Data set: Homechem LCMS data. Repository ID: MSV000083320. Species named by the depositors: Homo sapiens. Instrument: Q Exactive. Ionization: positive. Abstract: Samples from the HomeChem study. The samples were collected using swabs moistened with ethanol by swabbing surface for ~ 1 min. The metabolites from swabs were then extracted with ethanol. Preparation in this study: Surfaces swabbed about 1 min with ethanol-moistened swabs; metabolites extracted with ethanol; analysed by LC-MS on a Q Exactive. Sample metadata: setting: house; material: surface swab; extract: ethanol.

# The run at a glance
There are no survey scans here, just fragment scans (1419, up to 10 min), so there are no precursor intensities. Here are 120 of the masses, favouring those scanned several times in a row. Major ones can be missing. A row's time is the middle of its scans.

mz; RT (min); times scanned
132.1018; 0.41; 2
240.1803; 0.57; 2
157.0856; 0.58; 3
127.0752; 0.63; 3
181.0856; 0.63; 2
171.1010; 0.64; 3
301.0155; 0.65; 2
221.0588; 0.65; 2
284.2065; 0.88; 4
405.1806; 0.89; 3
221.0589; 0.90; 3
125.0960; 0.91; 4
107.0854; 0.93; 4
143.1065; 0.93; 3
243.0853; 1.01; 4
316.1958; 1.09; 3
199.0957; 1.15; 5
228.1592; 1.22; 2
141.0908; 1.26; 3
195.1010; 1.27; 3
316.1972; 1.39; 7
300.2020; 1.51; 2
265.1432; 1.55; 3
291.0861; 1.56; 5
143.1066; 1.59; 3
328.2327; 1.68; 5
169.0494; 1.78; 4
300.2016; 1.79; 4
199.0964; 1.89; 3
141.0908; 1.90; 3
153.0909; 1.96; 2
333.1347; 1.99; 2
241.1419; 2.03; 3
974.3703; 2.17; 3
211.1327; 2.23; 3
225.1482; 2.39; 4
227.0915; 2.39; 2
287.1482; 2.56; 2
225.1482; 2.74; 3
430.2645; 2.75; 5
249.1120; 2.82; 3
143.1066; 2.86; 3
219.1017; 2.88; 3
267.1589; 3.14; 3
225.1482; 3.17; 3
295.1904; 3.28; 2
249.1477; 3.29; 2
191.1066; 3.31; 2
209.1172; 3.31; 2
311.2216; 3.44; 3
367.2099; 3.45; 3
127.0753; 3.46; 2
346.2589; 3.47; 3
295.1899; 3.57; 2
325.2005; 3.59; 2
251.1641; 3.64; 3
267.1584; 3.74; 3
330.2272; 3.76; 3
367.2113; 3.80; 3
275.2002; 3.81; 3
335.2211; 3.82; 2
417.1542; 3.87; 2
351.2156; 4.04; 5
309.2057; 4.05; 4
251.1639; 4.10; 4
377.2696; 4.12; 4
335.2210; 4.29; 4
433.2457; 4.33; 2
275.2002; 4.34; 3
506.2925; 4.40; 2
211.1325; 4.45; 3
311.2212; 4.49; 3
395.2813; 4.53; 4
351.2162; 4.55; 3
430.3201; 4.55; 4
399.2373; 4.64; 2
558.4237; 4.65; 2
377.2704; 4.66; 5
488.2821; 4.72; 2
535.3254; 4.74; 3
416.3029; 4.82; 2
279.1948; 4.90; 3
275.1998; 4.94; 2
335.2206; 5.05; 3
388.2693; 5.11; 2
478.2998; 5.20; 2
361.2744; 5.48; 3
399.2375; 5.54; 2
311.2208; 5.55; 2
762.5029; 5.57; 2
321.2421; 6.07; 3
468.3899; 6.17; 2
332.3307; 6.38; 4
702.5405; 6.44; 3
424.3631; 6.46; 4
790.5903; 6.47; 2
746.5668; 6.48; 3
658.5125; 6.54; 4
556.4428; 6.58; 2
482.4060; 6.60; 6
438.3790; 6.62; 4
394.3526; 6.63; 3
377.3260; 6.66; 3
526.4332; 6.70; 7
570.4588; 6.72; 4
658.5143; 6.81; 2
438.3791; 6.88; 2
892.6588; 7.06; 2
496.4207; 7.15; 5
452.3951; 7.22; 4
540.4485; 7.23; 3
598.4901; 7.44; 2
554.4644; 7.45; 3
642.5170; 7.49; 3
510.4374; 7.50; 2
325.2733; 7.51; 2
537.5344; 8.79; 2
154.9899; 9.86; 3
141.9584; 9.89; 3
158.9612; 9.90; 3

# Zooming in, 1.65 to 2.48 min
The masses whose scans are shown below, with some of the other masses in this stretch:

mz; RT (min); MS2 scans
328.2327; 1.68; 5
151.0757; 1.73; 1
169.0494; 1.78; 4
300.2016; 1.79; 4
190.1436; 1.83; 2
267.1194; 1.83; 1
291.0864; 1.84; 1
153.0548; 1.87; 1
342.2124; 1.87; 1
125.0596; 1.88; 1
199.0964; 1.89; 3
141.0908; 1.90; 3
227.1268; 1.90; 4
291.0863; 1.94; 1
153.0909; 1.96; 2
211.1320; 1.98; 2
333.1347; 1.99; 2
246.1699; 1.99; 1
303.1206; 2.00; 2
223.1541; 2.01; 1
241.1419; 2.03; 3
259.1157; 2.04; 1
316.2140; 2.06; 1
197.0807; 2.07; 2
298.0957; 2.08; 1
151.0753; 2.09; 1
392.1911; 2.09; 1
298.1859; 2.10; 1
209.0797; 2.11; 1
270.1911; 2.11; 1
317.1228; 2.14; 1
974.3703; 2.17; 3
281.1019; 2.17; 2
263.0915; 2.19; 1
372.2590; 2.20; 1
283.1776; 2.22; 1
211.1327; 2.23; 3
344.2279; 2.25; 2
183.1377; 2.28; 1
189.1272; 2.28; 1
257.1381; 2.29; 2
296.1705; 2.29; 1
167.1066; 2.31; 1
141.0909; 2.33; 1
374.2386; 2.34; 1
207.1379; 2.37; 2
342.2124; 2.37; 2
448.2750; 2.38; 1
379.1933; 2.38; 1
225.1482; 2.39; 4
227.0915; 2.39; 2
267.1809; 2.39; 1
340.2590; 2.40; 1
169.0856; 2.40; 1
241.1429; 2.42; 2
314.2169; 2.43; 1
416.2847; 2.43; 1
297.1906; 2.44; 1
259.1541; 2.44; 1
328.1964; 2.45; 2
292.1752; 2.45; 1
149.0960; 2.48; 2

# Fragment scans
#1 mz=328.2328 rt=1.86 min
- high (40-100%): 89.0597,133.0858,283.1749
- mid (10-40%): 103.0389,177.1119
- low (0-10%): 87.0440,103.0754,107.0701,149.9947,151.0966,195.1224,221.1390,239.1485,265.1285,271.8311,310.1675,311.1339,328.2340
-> [M+NH4]+ of C14H30O7; best candidate, uncertain: CCOCCOCCOCCOCCOCCOCCO. Likely class: Organooxygen compounds.
Possible structures for C14H30O7 [M+NH4]+ (probability):
0.63 CCOCCOCCOCCOCCOCCOCCO
0.37 none of these
Peak formulas, by exact mass:
328.2340 precursor
283.1749 C12H27O7+ (C2H7N lost)
239.1485 C10H23O6+ (C4H11NO lost)
195.1224 C8H19O5+ (C6H15NO2 lost)
177.1119 C8H17O4+
133.0858 C6H13O3+
103.0389 C4H7O3+
89.0597 C4H9O2+
87.0440 C4H7O2+

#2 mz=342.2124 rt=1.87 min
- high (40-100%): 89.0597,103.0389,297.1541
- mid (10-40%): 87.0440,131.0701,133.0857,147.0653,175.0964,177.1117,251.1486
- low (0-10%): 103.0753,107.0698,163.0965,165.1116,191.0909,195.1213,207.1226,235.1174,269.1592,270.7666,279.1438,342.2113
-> [M+NH4]+ of C14H28O8; a weak lead is CCOC(=O)COCCOCCOCCOCCOCCO or something close to it.
Possible structures for C14H28O8 [M+NH4]+ (probability):
0.42 CCOC(=O)COCCOCCOCCOCCOCCO
0.58 none of these
Peak formulas, by exact mass:
342.2113 precursor
297.1541 C12H25O8+ (C2H7N lost)
279.1438 C12H23O7+
269.1592 C11H25O7+ (C3H7NO lost)
251.1486 C11H23O6+ (C3H9NO2 lost)
177.1117 C8H17O4+ (C6H15NO4 lost)
175.0964 C8H15O4+
163.0965 C7H15O4+ (C7H17NO4 lost)
147.0653 C6H11O4+
133.0857 C6H13O3+
131.0701 C6H11O3+
103.0753 C5H11O2+
103.0389 C4H7O3+
89.0597 C4H9O2+
87.0440 C4H7O2+

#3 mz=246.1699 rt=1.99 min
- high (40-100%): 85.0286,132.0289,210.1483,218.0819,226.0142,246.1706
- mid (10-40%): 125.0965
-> Tentative composition C12H24NO4+.
Peak formulas, by exact mass:
246.1706 precursor
210.1483 C12H20NO2+ (2 H2O lost)
132.0289 C4H6NO4+ (C8H18 lost)
125.0965 C8H13O+ (C4H11NO3 lost)
85.0286 C4H5O2+ (C8H19NO2 lost)

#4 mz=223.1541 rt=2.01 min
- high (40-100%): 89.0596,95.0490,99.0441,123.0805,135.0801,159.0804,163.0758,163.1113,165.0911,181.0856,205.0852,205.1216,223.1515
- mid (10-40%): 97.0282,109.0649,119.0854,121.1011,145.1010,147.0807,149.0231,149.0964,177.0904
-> Ion C10H23O5+, likely [M+H]+ of C10H22O5; structure open.

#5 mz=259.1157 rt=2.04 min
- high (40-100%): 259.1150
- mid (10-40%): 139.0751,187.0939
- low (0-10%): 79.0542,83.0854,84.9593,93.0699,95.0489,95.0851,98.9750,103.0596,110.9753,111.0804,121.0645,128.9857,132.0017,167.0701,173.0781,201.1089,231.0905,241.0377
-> Candidate ion formulas, none certain: C10H20NaO6+ 0.08. Fragments with one fitting formula: 121.0645 C8H9O+, 111.0804 C7H11O+, 95.0851 C7H11+, 93.0699 C7H9+, 83.0854 C6H11+.

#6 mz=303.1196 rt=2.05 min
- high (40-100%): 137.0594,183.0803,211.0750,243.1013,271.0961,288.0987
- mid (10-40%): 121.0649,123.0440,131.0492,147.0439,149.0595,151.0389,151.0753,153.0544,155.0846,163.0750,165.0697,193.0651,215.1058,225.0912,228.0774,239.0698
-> Fragments with one fitting formula: 153.0544 C8H9O3+, 151.0753 C9H11O2+, 123.0440 C7H7O2+, 121.0649 C8H9O+.

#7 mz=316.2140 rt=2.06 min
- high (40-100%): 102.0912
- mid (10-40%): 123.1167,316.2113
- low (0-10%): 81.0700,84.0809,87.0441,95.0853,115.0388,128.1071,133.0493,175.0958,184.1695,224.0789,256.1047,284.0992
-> Fragments with one fitting formula: 123.1167 C9H15+, 115.0388 C5H7O3+, 102.0912 C5H12NO+, 87.0441 C4H7O2+, 81.0700 C6H9+.

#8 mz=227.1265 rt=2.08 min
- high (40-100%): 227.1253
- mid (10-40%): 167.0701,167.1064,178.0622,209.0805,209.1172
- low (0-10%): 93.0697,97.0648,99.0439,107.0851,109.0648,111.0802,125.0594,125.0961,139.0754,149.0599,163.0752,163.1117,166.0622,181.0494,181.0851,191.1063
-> Neutral losses: 2 H2O to 191.1063, C2H6O to 181.0851, C2H4O2 to 167.1064. Fragments with one fitting formula: 163.1117 C11H15O+, 139.0754 C8H11O2+, 125.0961 C8H13O+, 125.0594 C7H9O2+, 111.0802 C7H11O+, 109.0648 C7H9O+, 107.0851 C8H11+, 99.0439 C5H7O2+, 97.0648 C6H9O+, 93.0697 C7H9+.

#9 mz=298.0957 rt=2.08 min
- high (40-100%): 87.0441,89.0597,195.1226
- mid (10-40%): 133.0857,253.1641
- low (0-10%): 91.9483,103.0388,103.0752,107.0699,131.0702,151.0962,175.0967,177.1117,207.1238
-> Candidate ion formulas, none certain: C10H20NO7S+ 0.68. If C10H20NO7S+: assigned product ions: 195.1226 C8H19O5+, 177.1117 C8H17O4+, 175.0967 C8H15O4+, 151.0962 C6H15O4+, 133.0857 C6H13O3+, 131.0702 C6H11O3+, 107.0699 C4H11O3+, 103.0752 C5H11O2+, 103.0388 C4H7O3+, 89.0597 C4H9O2+, 87.0441 C4H7O2+.

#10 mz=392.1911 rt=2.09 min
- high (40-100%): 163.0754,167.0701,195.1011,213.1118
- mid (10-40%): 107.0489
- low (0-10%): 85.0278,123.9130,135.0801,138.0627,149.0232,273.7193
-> [M+NH4]+ of C17H26O9; a weak lead is Dihydrosyringin, COc1cc(CCCO)cc(OC)c1OC1OC(CO)C(O)C(O)C1O or something close to it. Likely class: Organooxygen compounds.
Peak formulas, by exact mass:
213.1118 C11H17O4+ (C6H13NO5 lost)
195.1011 C11H15O3+ (C6H15NO6 lost)
167.0701 C9H11O3+
163.0754 C10H11O2+
149.0232 C8H5O3+
135.0801 C9H11O+
107.0489 C7H7O+

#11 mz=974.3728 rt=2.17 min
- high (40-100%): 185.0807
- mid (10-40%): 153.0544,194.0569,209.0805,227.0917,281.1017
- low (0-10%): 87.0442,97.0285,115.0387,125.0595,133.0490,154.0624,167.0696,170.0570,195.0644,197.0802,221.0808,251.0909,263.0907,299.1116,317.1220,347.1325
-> Tentative composition C40H64NO26+.
Peak formulas, by exact mass:
281.1017 C14H17O6+
263.0907 C14H15O5+
251.0909 C13H15O5+
227.0917 C11H15O5+
209.0805 C11H13O4+
197.0802 C10H13O4+
194.0569 C10H10O4+•
185.0807 C9H13O4+
167.0696 C9H11O3+
153.0544 C8H9O3+
133.0490 C5H9O4+
115.0387 C5H7O3+
97.0285 C5H5O2+

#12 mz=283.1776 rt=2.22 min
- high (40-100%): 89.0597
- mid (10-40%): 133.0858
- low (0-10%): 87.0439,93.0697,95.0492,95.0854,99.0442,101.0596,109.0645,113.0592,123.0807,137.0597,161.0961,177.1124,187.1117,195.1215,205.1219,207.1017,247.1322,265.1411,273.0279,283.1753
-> Fragments with one fitting formula: 133.0858 C6H13O3+, 95.0492 C6H7O+, 89.0597 C4H9O2+.

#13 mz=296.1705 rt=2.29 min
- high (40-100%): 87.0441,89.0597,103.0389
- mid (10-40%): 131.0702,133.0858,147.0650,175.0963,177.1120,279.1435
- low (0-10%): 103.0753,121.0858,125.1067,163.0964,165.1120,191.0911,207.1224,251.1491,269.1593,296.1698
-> [M+NH4]+ of C12H22O7; best candidate, uncertain: 1,4,7,10,13,16-hexaoxacyclooctadecan-2-one, O=C1COCCOCCOCCOCCOCCO1.
Possible structures for C12H22O7 [M+NH4]+ (probability):
0.66 1,4,7,10,13,16-hexaoxacyclooctadecan-2-one, O=C1COCCOCCOCCOCCOCCO1
0.34 none of these
Peak formulas, by exact mass:
296.1698 precursor
279.1435 C12H23O7+ (NH3 lost)
269.1593 C11H25O7+ (HCN lost)
251.1491 C11H23O6+ (CH3NO lost)
191.0911 C8H15O5+ (C4H11NO2 lost)
177.1120 C8H17O4+ (C4H9NO3 lost)
175.0963 C8H15O4+ (C4H11NO3 lost)
163.0964 C7H15O4+ (C5H11NO3 lost)
147.0650 C6H11O4+ (C6H15NO3 lost)
133.0858 C6H13O3+ (C6H13NO4 lost)
131.0702 C6H11O3+ (C6H15NO4 lost)
103.0753 C5H11O2+ (C7H15NO5 lost)
103.0389 C4H7O3+ (C8H19NO4 lost)
89.0597 C4H9O2+
87.0441 C4H7O2+

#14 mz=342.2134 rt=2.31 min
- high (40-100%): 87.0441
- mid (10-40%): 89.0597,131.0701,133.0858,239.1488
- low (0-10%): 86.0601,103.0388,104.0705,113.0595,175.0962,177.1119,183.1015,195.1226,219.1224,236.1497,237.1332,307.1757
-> Ion C14H32NO8+, likely [M+NH4]+ of C14H28O8; structure open.
Possible structures for C14H28O8 [M+NH4]+ (probability):
0.12 CCOC(=O)COCCOCCOCCOCCOCCO
0.09 formylmethyl hexaethylene glycol, O=CCOCCOCCOCCOCCOCCOCCO
0.79 none of these
Peak formulas, by exact mass:
239.1488 C10H23O6+ (C4H9NO2 lost)
175.0962 C8H15O4+
133.0858 C6H13O3+
131.0701 C6H11O3+
103.0388 C4H7O3+
89.0597 C4H9O2+
87.0441 C4H7O2+

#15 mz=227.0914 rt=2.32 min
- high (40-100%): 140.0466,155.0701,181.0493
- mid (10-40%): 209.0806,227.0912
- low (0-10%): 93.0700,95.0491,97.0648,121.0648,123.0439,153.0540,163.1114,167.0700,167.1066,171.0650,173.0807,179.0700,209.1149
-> [M+H]+ of C11H14O5; a weak lead is COc1cc(C(=O)CCO)cc(OC)c1O or something close to it. Likely class: Organooxygen compounds.
Possible structures for C11H14O5 [M+H]+ (probability):
0.40 COc1cc(C(=O)CCO)cc(OC)c1O
0.60 none of these
Peak formulas, by exact mass:
227.0912 precursor
209.0806 C11H13O4+ (H2O lost)
181.0493 C9H9O4+ (C2H6O lost)
155.0701 C8H11O3+ (C3H4O2 lost)
140.0466 C7H8O3+•
123.0439 C7H7O2+ (C4H8O3 lost)

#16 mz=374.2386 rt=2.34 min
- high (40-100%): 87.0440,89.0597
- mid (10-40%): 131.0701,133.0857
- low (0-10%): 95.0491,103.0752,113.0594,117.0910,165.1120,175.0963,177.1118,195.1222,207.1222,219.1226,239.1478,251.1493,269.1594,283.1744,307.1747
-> Tentative composition C15H36NO9+.
Possible structures for C15H32O9 [M+NH4]+ (probability):
0.41 COC(O)COCCOCCOCCOCCOCCOCCO
0.59 none of these
Peak formulas, by exact mass:
283.1744 C12H27O7+ (C3H9NO2 lost)
239.1478 C10H23O6+ (C5H13NO3 lost)
177.1118 C8H17O4+
175.0963 C8H15O4+
133.0857 C6H13O3+
131.0701 C6H11O3+
113.0594 C6H9O2+
89.0597 C4H9O2+
87.0440 C4H7O2+

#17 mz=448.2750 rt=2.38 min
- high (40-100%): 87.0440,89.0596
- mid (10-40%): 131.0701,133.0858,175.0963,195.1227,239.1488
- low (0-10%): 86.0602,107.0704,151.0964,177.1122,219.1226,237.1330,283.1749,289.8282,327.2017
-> Tentative composition C18H42NO11+.
Peak formulas, by exact mass:
327.2017 C14H31O8+ (C4H11NO3 lost)
283.1749 C12H27O7+ (C6H15NO4 lost)
239.1488 C10H23O6+
237.1330 C10H21O6+
219.1226 C10H19O5+
195.1227 C8H19O5+
177.1122 C8H17O4+
175.0963 C8H15O4+
151.0964 C6H15O4+
133.0858 C6H13O3+
131.0701 C6H11O3+
89.0596 C4H9O2+
87.0440 C4H7O2+

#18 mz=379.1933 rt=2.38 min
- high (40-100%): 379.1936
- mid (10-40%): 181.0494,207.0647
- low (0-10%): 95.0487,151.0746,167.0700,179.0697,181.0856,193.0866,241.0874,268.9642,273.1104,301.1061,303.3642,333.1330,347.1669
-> Tentative composition C15H32NaO9+. Another ion of the same compound would help confirm this.
Peak formulas, by exact mass:
379.1936 precursor
347.1669 C14H28NaO8+ (CH4O lost)
193.0866 C11H13O3+
181.0856 C10H13O3+
181.0494 C9H9O4+
179.0697 C10H11O3+
167.0700 C9H11O3+
151.0746 C9H11O2+
95.0487 C6H7O+

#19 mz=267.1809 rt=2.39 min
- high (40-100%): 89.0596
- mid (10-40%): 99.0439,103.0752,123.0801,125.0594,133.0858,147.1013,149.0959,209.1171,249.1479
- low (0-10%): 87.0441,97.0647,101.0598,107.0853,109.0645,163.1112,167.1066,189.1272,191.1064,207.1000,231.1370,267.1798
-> Ion C12H27O6+, likely [M+H]+ of C12H26O6; structure open.
Peak formulas, by exact mass:
267.1798 precursor
167.1066 C10H15O2+
163.1112 C11H15O+
149.0959 C10H13O+
147.1013 C7H15O3+ (C5H12O3 lost)
133.0858 C6H13O3+ (C6H14O3 lost)
125.0594 C7H9O2+
123.0801 C8H11O+
109.0645 C7H9O+
107.0853 C8H11+
103.0752 C5H11O2+ (C7H16O4 lost)
101.0598 C5H9O2+
99.0439 C5H7O2+
97.0647 C6H9O+
89.0596 C4H9O2+ (C8H18O4 lost)
87.0441 C4H7O2+

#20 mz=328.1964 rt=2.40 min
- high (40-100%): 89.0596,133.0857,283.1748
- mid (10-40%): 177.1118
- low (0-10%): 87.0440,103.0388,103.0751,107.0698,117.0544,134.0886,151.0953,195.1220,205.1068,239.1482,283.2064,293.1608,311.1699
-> [M+NH4]+ of C13H26O8, probably O=COCCOCCOCCOCCOCCOCCO. Likely class: Carboxylic acids and derivatives.
Possible structures for C13H26O8 [M+NH4]+ (probability):
0.74 O=COCCOCCOCCOCCOCCOCCO
0.26 none of these
Peak formulas, by exact mass:
311.1699 C13H27O8+ (NH3 lost)
283.1748 C12H27O7+ (CH3NO lost)
177.1118 C8H17O4+ (C5H13NO4 lost)
133.0857 C6H13O3+ (C7H17NO5 lost)
89.0596 C4H9O2+

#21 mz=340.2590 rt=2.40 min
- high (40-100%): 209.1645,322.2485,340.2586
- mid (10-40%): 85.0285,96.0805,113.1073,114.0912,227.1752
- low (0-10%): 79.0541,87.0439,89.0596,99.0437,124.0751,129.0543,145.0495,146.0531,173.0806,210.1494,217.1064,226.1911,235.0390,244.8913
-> [M+H]+ of C18H33N3O3, probably O=C1CCCCCNC(=O)CCCCCNC(=O)CCCCCN1. Likely class: Lactams.
Possible structures for C18H33N3O3 [M+H]+ (probability):
0.73 O=C1CCCCCNC(=O)CCCCCNC(=O)CCCCCN1
0.27 none of these
Peak formulas, by exact mass:
340.2586 precursor
322.2485 C18H32N3O2+ (H2O lost)
227.1752 C12H23N2O2+ (C6H11NO lost)
226.1911 C12H24N3O+ (C6H10O2 lost)
209.1645 C12H21N2O+ (C6H13NO2 lost)
129.0543 C6H9O3+
114.0912 C6H12NO+
113.1073 C6H13N2+
96.0805 C6H10N+
85.0285 C4H5O2+

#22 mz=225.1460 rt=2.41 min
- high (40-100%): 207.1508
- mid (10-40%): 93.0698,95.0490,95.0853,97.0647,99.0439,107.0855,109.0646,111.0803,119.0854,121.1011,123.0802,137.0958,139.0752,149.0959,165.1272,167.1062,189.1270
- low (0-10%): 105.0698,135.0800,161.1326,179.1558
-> Fragments with one fitting formula: 149.0959 C10H13O+.

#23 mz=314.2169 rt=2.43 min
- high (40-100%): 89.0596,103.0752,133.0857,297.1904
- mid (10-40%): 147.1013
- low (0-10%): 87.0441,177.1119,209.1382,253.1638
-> [M+NH4]+ of C13H28O7, probably hexaethylene glycol monomethyl ether, COCCOCCOCCOCCOCCOCCO.
Possible structures for C13H28O7 [M+NH4]+ (probability):
0.80 hexaethylene glycol monomethyl ether, COCCOCCOCCOCCOCCOCCO
0.20 none of these
Peak formulas, by exact mass:
297.1904 C13H29O7+ (NH3 lost)
147.1013 C7H15O3+
133.0857 C6H13O3+
103.0752 C5H11O2+
89.0596 C4H9O2+

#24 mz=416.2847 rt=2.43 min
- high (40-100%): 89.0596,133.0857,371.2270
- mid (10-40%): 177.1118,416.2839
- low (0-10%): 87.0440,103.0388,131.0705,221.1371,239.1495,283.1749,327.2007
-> Ion C18H42NO9+, likely [M+NH4]+ of C18H38O9; structure open. Likely class: Organooxygen compounds.
Possible structures for C18H38O9 [M+NH4]+ (probability):
0.41 3,6,9,12,15,18,21,24-octaoxahexacosan-1-ol, CCOCCOCCOCCOCCOCCOCCOCCOCCO
0.59 none of these
Peak formulas, by exact mass:
416.2839 precursor
371.2270 C16H35O9+ (C2H7N lost)
327.2007 C14H31O8+ (C4H11NO lost)
283.1749 C12H27O7+ (C6H15NO2 lost)
177.1118 C8H17O4+
133.0857 C6H13O3+
89.0596 C4H9O2+
87.0440 C4H7O2+

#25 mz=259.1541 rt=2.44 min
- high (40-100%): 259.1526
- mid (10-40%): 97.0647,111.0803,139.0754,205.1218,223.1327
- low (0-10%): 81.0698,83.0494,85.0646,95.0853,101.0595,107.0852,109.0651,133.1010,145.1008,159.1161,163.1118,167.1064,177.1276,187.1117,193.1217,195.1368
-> Ion C13H23O5+, likely [M+H]+ of C13H22O5; structure open.
Possible structures for C13H22O5 [M+H]+ (probability):
0.18 6-oxotridecanedioic acid, O=C(O)CCCCCCC(=O)CCCCC(=O)O
0.04 7-oxotridecanedioic acid, O=C(O)CCCCCC(=O)CCCCCC(=O)O
0.78 none of these
Peak formulas, by exact mass:
259.1526 precursor
223.1327 C13H19O3+ (2 H2O lost)
205.1218 C13H17O2+ (3 H2O lost)
195.1368 C12H19O2+ (CH2O2 + H2O lost)
193.1217 C12H17O2+
187.1117 C13H15O+
177.1276 C12H17O+
167.1064 C10H15O2+ (C3H8O3 lost)
163.1118 C11H15O+
159.1161 C12H15+
145.1008 C11H13+
139.0754 C8H11O2+ (C5H12O3 lost)
133.1010 C10H13+
111.0803 C7H11O+ (C6H12O4 lost)
109.0651 C7H9O+ (C6H14O4 lost)
107.0852 C8H11+ (C5H12O5 lost)
101.0595 C5H9O2+ (C8H14O3 lost)
97.0647 C6H9O+ (C7H14O4 lost)
95.0853 C7H11+ (C6H12O5 lost)
85.0646 C5H9O+ (C8H14O4 lost)
83.0494 C5H7O+ (C8H16O4 lost)
81.0698 C6H9+ (C7H14O5 lost)

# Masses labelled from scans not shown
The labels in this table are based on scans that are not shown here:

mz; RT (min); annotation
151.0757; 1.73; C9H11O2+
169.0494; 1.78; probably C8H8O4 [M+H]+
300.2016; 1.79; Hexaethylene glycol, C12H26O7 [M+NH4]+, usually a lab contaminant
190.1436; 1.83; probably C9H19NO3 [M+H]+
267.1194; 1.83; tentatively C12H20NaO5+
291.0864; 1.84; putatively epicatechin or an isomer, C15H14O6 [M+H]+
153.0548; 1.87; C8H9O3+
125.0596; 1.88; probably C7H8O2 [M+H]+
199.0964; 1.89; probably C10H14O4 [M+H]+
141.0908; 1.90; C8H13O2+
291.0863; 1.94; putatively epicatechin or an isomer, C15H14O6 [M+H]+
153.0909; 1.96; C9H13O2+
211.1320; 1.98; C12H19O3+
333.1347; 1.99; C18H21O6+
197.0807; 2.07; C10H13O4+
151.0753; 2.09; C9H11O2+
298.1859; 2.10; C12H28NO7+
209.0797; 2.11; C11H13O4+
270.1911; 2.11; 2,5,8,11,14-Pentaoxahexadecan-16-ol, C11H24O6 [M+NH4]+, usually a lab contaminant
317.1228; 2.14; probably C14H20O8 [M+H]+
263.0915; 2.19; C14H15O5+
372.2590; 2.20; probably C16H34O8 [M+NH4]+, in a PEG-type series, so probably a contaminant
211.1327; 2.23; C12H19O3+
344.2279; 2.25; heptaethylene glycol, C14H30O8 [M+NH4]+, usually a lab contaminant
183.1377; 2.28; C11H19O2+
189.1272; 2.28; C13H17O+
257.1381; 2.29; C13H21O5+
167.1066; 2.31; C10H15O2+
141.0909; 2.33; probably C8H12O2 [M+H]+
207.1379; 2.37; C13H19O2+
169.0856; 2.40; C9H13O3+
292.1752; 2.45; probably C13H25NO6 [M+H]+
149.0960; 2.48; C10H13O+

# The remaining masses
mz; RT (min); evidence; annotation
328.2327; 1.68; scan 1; tentatively CCOCCOCCOCCOCCOCCOCCO, C14H30O7 [M+NH4]+, usually a lab contaminant
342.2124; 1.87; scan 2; tentatively CCOC(=O)COCCOCCOCCOCCOCCO or an isomer, C14H28O8 [M+NH4]+, usually a lab contaminant
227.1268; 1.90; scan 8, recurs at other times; unassigned (perhaps background, or a peak's tail)
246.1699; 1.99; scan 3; tentatively C12H24NO4+
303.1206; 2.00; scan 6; unassigned
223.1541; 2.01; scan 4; probably C10H22O5 [M+H]+
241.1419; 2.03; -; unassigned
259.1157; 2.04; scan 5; unassigned
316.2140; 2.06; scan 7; unassigned
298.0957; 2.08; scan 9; unassigned
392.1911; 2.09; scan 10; tentatively Dihydrosyringin or an isomer, C17H26O9 [M+NH4]+
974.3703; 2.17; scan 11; tentatively C40H64NO26+
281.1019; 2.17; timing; probably [M+H-2H2O]+ of the molecule that gives 317.1228 (C14H20O8)
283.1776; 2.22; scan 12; unassigned
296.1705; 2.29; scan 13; tentatively 1,4,7,10,13,16-hexaoxacyclooctadecan-2-one, C12H22O7 [M+NH4]+, usually a lab contaminant
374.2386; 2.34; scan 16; tentatively C15H36NO9+
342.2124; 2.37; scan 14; probably C14H28O8 [M+NH4]+
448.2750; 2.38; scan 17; tentatively C18H42NO11+
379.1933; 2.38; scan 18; tentatively C15H32NaO9+
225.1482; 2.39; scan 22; unassigned
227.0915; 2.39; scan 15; tentatively COc1cc(C(=O)CCO)cc(OC)c1O or an isomer, C11H14O5 [M+H]+
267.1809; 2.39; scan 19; probably C12H26O6 [M+H]+
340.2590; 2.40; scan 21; likely O=C1CCCCCNC(=O)CCCCCNC(=O)CCCCCN1, C18H33N3O3 [M+H]+, usually a lab contaminant
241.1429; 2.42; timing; probably [M+H-H2O]+ of the molecule that gives 259.1541 (C13H22O5)
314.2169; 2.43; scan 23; likely hexaethylene glycol monomethyl ether, C13H28O7 [M+NH4]+, usually a lab contaminant
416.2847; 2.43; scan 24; probably C18H38O9 [M+NH4]+, in a PEG-type series, so probably a contaminant
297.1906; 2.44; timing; probably [M+H]+ of the molecule that gives 314.2169 (likely hexaethylene glycol monomethyl ether), usually a lab contaminant
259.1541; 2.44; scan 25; probably C13H22O5 [M+H]+
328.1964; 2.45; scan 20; likely O=COCCOCCOCCOCCOCCOCCO, C13H26O8 [M+NH4]+, usually a lab contaminant

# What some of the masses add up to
- At 2.14 min, 2 masses probably come from one molecule, C14H20O8: 317.1228 [M+H]+ and 281.1019 [M+H-2H2O]+.
- At 2.43 min, 2 masses probably come from one molecule, likely hexaethylene glycol monomethyl ether (C13H28O7), usually a lab contaminant: 314.2169 [M+NH4]+ and 297.1906 [M+H]+.
- At 2.44 min, 2 masses probably come from one molecule, C13H22O5: 259.1541 [M+H]+ and 241.1429 [M+H-H2O]+.